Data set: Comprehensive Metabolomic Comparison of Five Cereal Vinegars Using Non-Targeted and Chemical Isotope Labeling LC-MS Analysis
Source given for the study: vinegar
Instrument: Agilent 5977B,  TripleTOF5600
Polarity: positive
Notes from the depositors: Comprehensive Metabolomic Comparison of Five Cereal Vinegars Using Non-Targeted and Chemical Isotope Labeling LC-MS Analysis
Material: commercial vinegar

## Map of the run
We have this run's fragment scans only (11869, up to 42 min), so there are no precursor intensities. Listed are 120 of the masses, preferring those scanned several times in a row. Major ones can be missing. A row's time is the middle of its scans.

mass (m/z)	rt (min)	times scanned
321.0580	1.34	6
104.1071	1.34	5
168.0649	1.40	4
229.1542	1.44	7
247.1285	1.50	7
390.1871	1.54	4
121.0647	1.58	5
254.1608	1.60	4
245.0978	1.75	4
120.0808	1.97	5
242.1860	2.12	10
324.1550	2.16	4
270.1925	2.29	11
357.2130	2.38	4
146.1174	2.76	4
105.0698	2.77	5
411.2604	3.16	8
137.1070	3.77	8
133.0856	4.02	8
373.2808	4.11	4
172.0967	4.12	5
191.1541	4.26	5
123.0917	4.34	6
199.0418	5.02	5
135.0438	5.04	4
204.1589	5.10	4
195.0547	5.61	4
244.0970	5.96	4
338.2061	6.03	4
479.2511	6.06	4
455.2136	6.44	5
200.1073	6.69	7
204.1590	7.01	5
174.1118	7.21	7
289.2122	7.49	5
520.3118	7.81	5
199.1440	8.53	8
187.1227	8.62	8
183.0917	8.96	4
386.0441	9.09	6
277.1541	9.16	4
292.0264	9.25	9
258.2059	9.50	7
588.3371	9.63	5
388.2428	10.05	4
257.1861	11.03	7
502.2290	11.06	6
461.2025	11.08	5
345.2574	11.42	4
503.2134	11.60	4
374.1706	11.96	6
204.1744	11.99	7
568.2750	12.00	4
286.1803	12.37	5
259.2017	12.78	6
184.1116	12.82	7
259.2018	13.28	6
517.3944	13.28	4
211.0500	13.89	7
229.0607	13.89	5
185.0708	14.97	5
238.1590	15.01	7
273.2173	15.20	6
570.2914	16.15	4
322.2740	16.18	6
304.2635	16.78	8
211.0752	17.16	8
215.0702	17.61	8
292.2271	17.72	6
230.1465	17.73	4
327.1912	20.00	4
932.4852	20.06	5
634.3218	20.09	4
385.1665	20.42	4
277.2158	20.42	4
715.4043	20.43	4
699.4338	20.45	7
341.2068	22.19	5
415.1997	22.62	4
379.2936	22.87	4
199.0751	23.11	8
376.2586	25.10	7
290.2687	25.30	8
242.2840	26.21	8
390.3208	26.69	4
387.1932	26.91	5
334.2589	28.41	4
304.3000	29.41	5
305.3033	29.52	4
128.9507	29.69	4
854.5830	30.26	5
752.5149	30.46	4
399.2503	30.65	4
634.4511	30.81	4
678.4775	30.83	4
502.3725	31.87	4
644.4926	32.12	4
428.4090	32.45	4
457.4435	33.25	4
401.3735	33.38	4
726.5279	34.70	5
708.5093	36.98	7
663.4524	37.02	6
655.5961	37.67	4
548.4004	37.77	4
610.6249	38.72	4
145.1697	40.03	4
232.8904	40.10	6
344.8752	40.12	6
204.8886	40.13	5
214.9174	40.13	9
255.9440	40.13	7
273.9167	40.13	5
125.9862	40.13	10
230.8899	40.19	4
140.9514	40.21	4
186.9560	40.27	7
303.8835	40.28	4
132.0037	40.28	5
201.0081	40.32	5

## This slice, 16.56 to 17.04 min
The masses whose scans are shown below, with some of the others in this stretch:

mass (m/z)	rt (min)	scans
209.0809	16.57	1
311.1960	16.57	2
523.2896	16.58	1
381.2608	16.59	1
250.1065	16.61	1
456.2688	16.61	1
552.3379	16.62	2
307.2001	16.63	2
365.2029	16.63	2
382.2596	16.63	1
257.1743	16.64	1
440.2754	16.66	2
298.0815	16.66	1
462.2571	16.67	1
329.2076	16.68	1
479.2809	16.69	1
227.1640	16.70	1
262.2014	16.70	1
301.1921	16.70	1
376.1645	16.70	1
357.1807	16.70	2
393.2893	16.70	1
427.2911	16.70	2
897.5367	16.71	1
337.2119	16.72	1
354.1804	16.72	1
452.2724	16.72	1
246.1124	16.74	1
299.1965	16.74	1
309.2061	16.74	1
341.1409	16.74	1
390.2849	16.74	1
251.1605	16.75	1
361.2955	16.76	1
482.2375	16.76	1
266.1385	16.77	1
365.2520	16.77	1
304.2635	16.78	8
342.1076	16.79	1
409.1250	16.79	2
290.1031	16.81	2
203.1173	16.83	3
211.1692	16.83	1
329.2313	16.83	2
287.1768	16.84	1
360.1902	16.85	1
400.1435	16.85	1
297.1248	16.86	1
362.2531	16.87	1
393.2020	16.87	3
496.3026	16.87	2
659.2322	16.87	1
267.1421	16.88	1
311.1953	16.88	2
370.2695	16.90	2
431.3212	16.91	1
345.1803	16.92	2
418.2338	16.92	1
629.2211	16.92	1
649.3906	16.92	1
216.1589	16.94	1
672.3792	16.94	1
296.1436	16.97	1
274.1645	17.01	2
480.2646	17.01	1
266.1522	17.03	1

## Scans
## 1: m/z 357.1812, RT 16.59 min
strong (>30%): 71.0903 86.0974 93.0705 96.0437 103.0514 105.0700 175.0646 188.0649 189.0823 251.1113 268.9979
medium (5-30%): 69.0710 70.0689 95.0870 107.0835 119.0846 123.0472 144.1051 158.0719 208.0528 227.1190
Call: Fragments with one fitting formula: 105.0700 C8H9+, 93.0705 C7H9+, 86.0974 C5H12N+, 69.0710 C5H9+. Commonly read as 86.0974 (leucine or isoleucine immonium), though other structures fit.

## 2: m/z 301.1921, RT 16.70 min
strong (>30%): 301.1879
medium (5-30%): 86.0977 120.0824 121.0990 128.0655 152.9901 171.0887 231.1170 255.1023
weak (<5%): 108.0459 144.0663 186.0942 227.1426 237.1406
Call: Fragments with one fitting formula: 86.0977 C5H12N+. Commonly read as 86.0977 (leucine or isoleucine immonium), though other structures fit.

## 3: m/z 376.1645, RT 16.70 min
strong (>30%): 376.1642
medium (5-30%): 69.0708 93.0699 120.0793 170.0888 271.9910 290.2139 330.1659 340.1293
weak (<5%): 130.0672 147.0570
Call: Fragments with one fitting formula: 93.0699 C7H9+, 69.0708 C5H9+.

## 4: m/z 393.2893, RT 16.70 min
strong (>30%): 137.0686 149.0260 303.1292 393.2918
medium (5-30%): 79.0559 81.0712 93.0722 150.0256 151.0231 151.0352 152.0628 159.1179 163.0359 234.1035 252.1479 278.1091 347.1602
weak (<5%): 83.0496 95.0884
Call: Fragments with one fitting formula: 159.1179 C12H15+, 81.0712 C6H9+.

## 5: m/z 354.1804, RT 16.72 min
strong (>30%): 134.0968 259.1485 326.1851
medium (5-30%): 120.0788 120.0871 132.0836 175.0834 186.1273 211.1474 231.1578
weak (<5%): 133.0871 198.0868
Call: Tentative composition C20H24N3O3+. (p = 0.57).
Peaks:
  326.1851 C19H24N3O2+ (loss of CO)
  211.1474 C16H19+
  198.0868 C8H12N3O3+
  186.1273 C13H16N+
  134.0968 C9H12N+

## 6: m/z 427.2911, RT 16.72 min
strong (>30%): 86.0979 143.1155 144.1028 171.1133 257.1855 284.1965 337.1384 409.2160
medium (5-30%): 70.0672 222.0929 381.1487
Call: Tentative composition C21H39N4O5+. (p = 0.59).
Peaks:
  284.1965 C14H26N3O3+
  257.1855 C13H25N2O3+
  222.0929 C15H12NO+
  171.1133 C8H15N2O2+
  144.1028 C7H14NO2+
Ranked candidates for C21H38N4O5 [M+H]+:
  CCOC(=O)C1CCCN1C(=O)C(CC(C)C)NC(=O)CNC(=O)C(N)C(C)CC (in silico) (18%)
  not listed (82%)

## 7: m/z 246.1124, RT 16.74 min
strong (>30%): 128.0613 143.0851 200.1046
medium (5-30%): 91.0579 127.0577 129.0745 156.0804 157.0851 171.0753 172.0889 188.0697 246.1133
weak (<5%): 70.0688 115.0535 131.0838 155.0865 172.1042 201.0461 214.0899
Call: Composition C14H16NO3+; not identified further. A better scan would help confirm this.

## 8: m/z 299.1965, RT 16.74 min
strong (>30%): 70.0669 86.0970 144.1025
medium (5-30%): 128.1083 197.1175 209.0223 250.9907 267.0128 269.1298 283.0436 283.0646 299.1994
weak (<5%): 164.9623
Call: Fragments with one fitting formula: 128.1083 C7H14NO+, 86.0970 C5H12N+. Commonly read as 86.0970 (leucine or isoleucine immonium), though other structures fit.

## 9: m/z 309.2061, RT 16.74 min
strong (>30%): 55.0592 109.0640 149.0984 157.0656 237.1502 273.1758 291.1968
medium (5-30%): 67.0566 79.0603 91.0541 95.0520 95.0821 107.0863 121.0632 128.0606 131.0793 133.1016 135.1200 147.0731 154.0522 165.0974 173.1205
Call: Losses from the precursor: H2O to 291.1968. Fragments with one fitting formula: 133.1016 C10H13+, 107.0863 C8H11+, 91.0541 C7H7+. Commonly read as 91.0541 (benzyl or tropylium), though other structures fit.

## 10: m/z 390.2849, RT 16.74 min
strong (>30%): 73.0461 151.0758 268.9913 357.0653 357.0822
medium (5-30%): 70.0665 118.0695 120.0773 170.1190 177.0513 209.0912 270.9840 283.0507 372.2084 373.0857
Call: Fragments with one fitting formula: 170.1190 C9H16NO2+, 70.0665 C4H8N+. Commonly read as 70.0665 (proline immonium), though other structures fit.

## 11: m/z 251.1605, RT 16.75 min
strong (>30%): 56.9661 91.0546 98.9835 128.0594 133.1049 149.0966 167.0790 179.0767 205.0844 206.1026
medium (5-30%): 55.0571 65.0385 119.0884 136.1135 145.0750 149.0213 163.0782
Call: Losses from the precursor: C2H7N to 206.1026.

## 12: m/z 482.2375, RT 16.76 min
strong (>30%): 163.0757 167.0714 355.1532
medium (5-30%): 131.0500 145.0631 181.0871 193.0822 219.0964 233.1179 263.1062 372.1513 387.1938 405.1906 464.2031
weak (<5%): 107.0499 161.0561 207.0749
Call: Likely formula C24H32O9 ([M+NH4]+, ion C24H36NO9+). (p = 0.96).
Peaks:
  405.1906 C22H29O7+ (loss of C2H7NO2)
  355.1532 C21H23O5+
  263.1062 C18H15O2+
  233.1179 C14H17O3+
  181.0871 C10H13O3+
  167.0714 C9H11O3+
  163.0757 C10H11O2+
  131.0500 C9H7O+
  107.0499 C7H7O+
Ranked candidates for C24H32O9 [M+NH4]+:
  COc1cc(CC(CO)C(COC(C)=O)Cc2cc(OC)c(O)c(OC)c2)cc(OC)c1O (in silico) (17%)
  not listed (83%)

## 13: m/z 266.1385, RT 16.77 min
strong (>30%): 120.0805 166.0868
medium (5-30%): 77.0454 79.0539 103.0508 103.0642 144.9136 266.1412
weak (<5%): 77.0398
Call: Composition C14H20NO4+; not identified further. (p = 1.00). Class: Carboxylic acids and derivatives.
Peaks:
  266.1412 C14H20NO4+ precursor
  166.0868 C9H12NO2+
  120.0805 C8H10N+
  79.0539 C6H7+
  77.0398 C6H5+

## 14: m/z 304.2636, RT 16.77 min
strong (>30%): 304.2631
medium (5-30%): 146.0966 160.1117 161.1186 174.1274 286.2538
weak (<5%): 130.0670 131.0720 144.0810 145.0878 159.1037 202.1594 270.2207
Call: Likely formula C20H33NO ([M+H]+, ion C20H34NO+). (p = 0.88).
Peaks:
  304.2631 C20H34NO+ precursor
  286.2538 C20H32N+ (loss of H2O)
  270.2207 C19H28N+
  202.1594 C14H20N+
  174.1274 C12H16N+
  160.1117 C11H14N+
  146.0966 C10H12N+
  144.0810 C10H10N+

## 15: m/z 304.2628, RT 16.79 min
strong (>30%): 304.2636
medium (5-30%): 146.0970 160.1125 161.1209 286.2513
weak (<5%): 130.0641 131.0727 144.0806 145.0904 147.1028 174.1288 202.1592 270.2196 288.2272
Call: Likely formula C20H33NO ([M+H]+, ion C20H34NO+). (p = 0.88).
Peaks:
  304.2636 C20H34NO+ precursor
  286.2513 C20H32N+ (loss of H2O)
  270.2196 C19H28N+
  202.1592 C14H20N+
  174.1288 C12H16N+
  160.1125 C11H14N+
  146.0970 C10H12N+
  144.0806 C10H10N+
  130.0641 C9H8N+

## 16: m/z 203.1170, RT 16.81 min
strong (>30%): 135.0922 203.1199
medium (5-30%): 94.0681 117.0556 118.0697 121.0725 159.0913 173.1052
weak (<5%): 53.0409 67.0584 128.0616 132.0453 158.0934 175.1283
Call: Tentative composition C12H15N2O+. The call may need more than this one scan. (p = 0.78).
Peaks:
  203.1199 C12H15N2O+ precursor
  159.0913 C10H11N2+ (loss of C2H4O)
  135.0922 C8H11N2+ (loss of C4H4O)
  132.0453 C8H6NO+ (loss of C4H9N)
Ranked candidates for C12H14N2O [M+H]+:
  2-(furan-2-ylmethyl)-3,5,6-trimethylpyrazine, Cc1nc(C)c(Cc2ccco2)nc1C (36%)
  not listed (64%)

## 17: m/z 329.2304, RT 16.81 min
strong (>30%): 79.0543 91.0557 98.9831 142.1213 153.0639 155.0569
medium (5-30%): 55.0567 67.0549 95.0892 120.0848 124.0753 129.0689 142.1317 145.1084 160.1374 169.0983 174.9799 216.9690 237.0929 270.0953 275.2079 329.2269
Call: Tentative composition C18H33O5+. The call may need more than this one scan. Some main peaks are unassigned, so the spectrum may be mixed.

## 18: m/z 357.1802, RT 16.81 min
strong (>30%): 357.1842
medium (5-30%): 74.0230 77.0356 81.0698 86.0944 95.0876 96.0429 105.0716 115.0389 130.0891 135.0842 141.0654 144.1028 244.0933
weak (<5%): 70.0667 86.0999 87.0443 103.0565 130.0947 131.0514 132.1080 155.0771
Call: Fragments with one fitting formula: 144.1028 C7H14NO2+, 115.0389 C5H7O3+, 87.0443 C4H7O2+, 81.0698 C6H9+, 74.0230 C2H4NO2+.

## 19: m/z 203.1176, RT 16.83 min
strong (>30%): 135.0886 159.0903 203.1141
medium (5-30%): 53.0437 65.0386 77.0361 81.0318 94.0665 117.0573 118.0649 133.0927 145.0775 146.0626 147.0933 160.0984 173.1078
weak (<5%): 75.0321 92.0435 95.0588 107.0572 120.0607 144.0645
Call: Losses from the precursor: CH2O to 173.1078. Fragments with one fitting formula: 118.0649 C8H8N+, 65.0386 C5H5+.

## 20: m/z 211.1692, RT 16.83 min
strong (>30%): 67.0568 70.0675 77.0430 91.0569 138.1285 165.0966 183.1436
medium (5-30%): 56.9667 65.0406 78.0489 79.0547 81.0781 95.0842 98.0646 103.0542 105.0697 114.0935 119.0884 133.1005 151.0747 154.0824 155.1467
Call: Tentative composition C13H23O2+. Some main peaks are unassigned, so the spectrum may be mixed.

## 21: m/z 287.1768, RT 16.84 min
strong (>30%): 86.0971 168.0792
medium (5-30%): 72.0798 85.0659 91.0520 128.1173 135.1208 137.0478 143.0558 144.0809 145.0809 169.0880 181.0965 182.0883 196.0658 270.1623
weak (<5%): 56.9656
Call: Tentative composition C14H25N2O4+. What was isolated is the M+2 isotope of that ion. (p = 0.60)

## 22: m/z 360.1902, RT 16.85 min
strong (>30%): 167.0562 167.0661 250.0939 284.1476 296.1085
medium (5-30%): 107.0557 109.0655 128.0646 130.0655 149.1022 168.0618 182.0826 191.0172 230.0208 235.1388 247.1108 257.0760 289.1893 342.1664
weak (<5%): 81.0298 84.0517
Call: Fragments with one fitting formula: 130.0655 C9H8N+, 109.0655 C7H9O+.

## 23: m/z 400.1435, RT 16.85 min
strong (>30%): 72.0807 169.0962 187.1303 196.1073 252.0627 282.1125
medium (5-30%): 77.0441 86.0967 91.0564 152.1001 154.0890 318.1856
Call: Fragments with one fitting formula: 86.0967 C5H12N+, 72.0807 C4H10N+.

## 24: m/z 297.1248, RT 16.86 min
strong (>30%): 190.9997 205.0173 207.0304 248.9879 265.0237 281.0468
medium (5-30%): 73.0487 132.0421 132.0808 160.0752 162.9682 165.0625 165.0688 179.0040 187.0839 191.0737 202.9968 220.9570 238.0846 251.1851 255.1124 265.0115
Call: Fragments with one fitting formula: 132.0808 C9H10N+.

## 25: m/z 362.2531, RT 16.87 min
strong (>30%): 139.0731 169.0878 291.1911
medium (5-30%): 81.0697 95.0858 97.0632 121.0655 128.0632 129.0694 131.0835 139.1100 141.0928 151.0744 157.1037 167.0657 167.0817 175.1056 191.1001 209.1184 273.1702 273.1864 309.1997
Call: Tentative composition C18H36NO6+. Some main peaks are unassigned, so the spectrum may be mixed.

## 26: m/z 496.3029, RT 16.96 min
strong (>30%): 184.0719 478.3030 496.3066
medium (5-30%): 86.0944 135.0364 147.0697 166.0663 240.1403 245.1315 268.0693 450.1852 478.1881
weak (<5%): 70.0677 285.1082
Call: Tentative composition C23H47NO8P+. (p = 0.70).
Peaks:
  496.3066 C23H47NO8P+ precursor
  285.1082 C10H22O7P+
  240.1403 C16H18NO+
  166.0663 C12H8N+

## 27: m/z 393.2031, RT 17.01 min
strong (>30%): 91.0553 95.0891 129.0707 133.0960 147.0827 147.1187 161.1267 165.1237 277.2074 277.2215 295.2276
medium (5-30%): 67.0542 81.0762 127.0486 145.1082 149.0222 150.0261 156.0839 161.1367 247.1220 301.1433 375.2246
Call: Losses from the precursor: H3PO4 to 295.2276. Fragments with one fitting formula: 133.0960 C5H13N2O2+, 129.0707 C10H9+, 91.0553 C7H7+, 67.0542 C5H7+. Commonly read as 91.0553 (benzyl or tropylium), though other structures fit.

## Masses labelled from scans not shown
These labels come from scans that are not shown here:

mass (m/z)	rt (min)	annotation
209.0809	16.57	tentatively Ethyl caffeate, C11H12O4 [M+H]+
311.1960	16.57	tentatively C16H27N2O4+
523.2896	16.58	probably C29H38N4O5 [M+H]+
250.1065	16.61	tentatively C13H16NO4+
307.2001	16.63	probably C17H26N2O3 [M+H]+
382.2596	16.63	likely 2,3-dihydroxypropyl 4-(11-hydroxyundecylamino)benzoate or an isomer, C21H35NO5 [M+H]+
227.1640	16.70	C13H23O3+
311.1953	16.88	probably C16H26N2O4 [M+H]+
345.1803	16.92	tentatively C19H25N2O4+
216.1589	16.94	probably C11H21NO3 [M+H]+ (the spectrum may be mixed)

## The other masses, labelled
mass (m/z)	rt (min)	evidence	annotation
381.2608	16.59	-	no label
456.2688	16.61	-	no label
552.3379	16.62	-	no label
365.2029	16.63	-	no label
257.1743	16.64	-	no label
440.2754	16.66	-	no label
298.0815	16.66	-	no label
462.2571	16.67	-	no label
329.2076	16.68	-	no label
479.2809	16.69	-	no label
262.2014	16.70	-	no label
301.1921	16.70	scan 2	no label
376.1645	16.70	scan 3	no label
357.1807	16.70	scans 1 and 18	no label
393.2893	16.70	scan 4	no label
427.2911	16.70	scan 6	tentatively C21H39N4O5+
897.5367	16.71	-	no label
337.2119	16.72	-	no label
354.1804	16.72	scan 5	tentatively C20H24N3O3+
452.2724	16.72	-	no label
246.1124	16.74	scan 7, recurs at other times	probably C14H16NO3+ (perhaps background, or a peak's tail)
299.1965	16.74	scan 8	no label
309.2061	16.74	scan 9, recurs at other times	no label (perhaps background, or a peak's tail)
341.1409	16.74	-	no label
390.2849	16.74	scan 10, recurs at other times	no label (perhaps background, or a peak's tail)
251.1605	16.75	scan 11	no label
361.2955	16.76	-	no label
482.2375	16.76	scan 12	probably C24H32O9 [M+NH4]+
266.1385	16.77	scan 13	C14H20NO4+
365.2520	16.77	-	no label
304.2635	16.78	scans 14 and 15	probably C20H33NO [M+H]+
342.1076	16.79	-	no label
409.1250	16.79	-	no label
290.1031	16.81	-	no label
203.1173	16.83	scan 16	tentatively C12H15N2O+
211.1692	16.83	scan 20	tentatively C13H23O2+ (the spectrum may be mixed)
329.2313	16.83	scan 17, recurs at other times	tentatively C18H33O5+ (the spectrum may be mixed) (perhaps background, or a peak's tail)
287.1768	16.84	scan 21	perhaps an isotope peak of C14H25N2O4+
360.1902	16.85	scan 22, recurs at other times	no label (perhaps background, or a peak's tail)
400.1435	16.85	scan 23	no label
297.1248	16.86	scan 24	no label
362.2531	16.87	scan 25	tentatively C18H36NO6+ (the spectrum may be mixed)
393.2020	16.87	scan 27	no label
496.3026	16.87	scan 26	tentatively C23H47NO8P+
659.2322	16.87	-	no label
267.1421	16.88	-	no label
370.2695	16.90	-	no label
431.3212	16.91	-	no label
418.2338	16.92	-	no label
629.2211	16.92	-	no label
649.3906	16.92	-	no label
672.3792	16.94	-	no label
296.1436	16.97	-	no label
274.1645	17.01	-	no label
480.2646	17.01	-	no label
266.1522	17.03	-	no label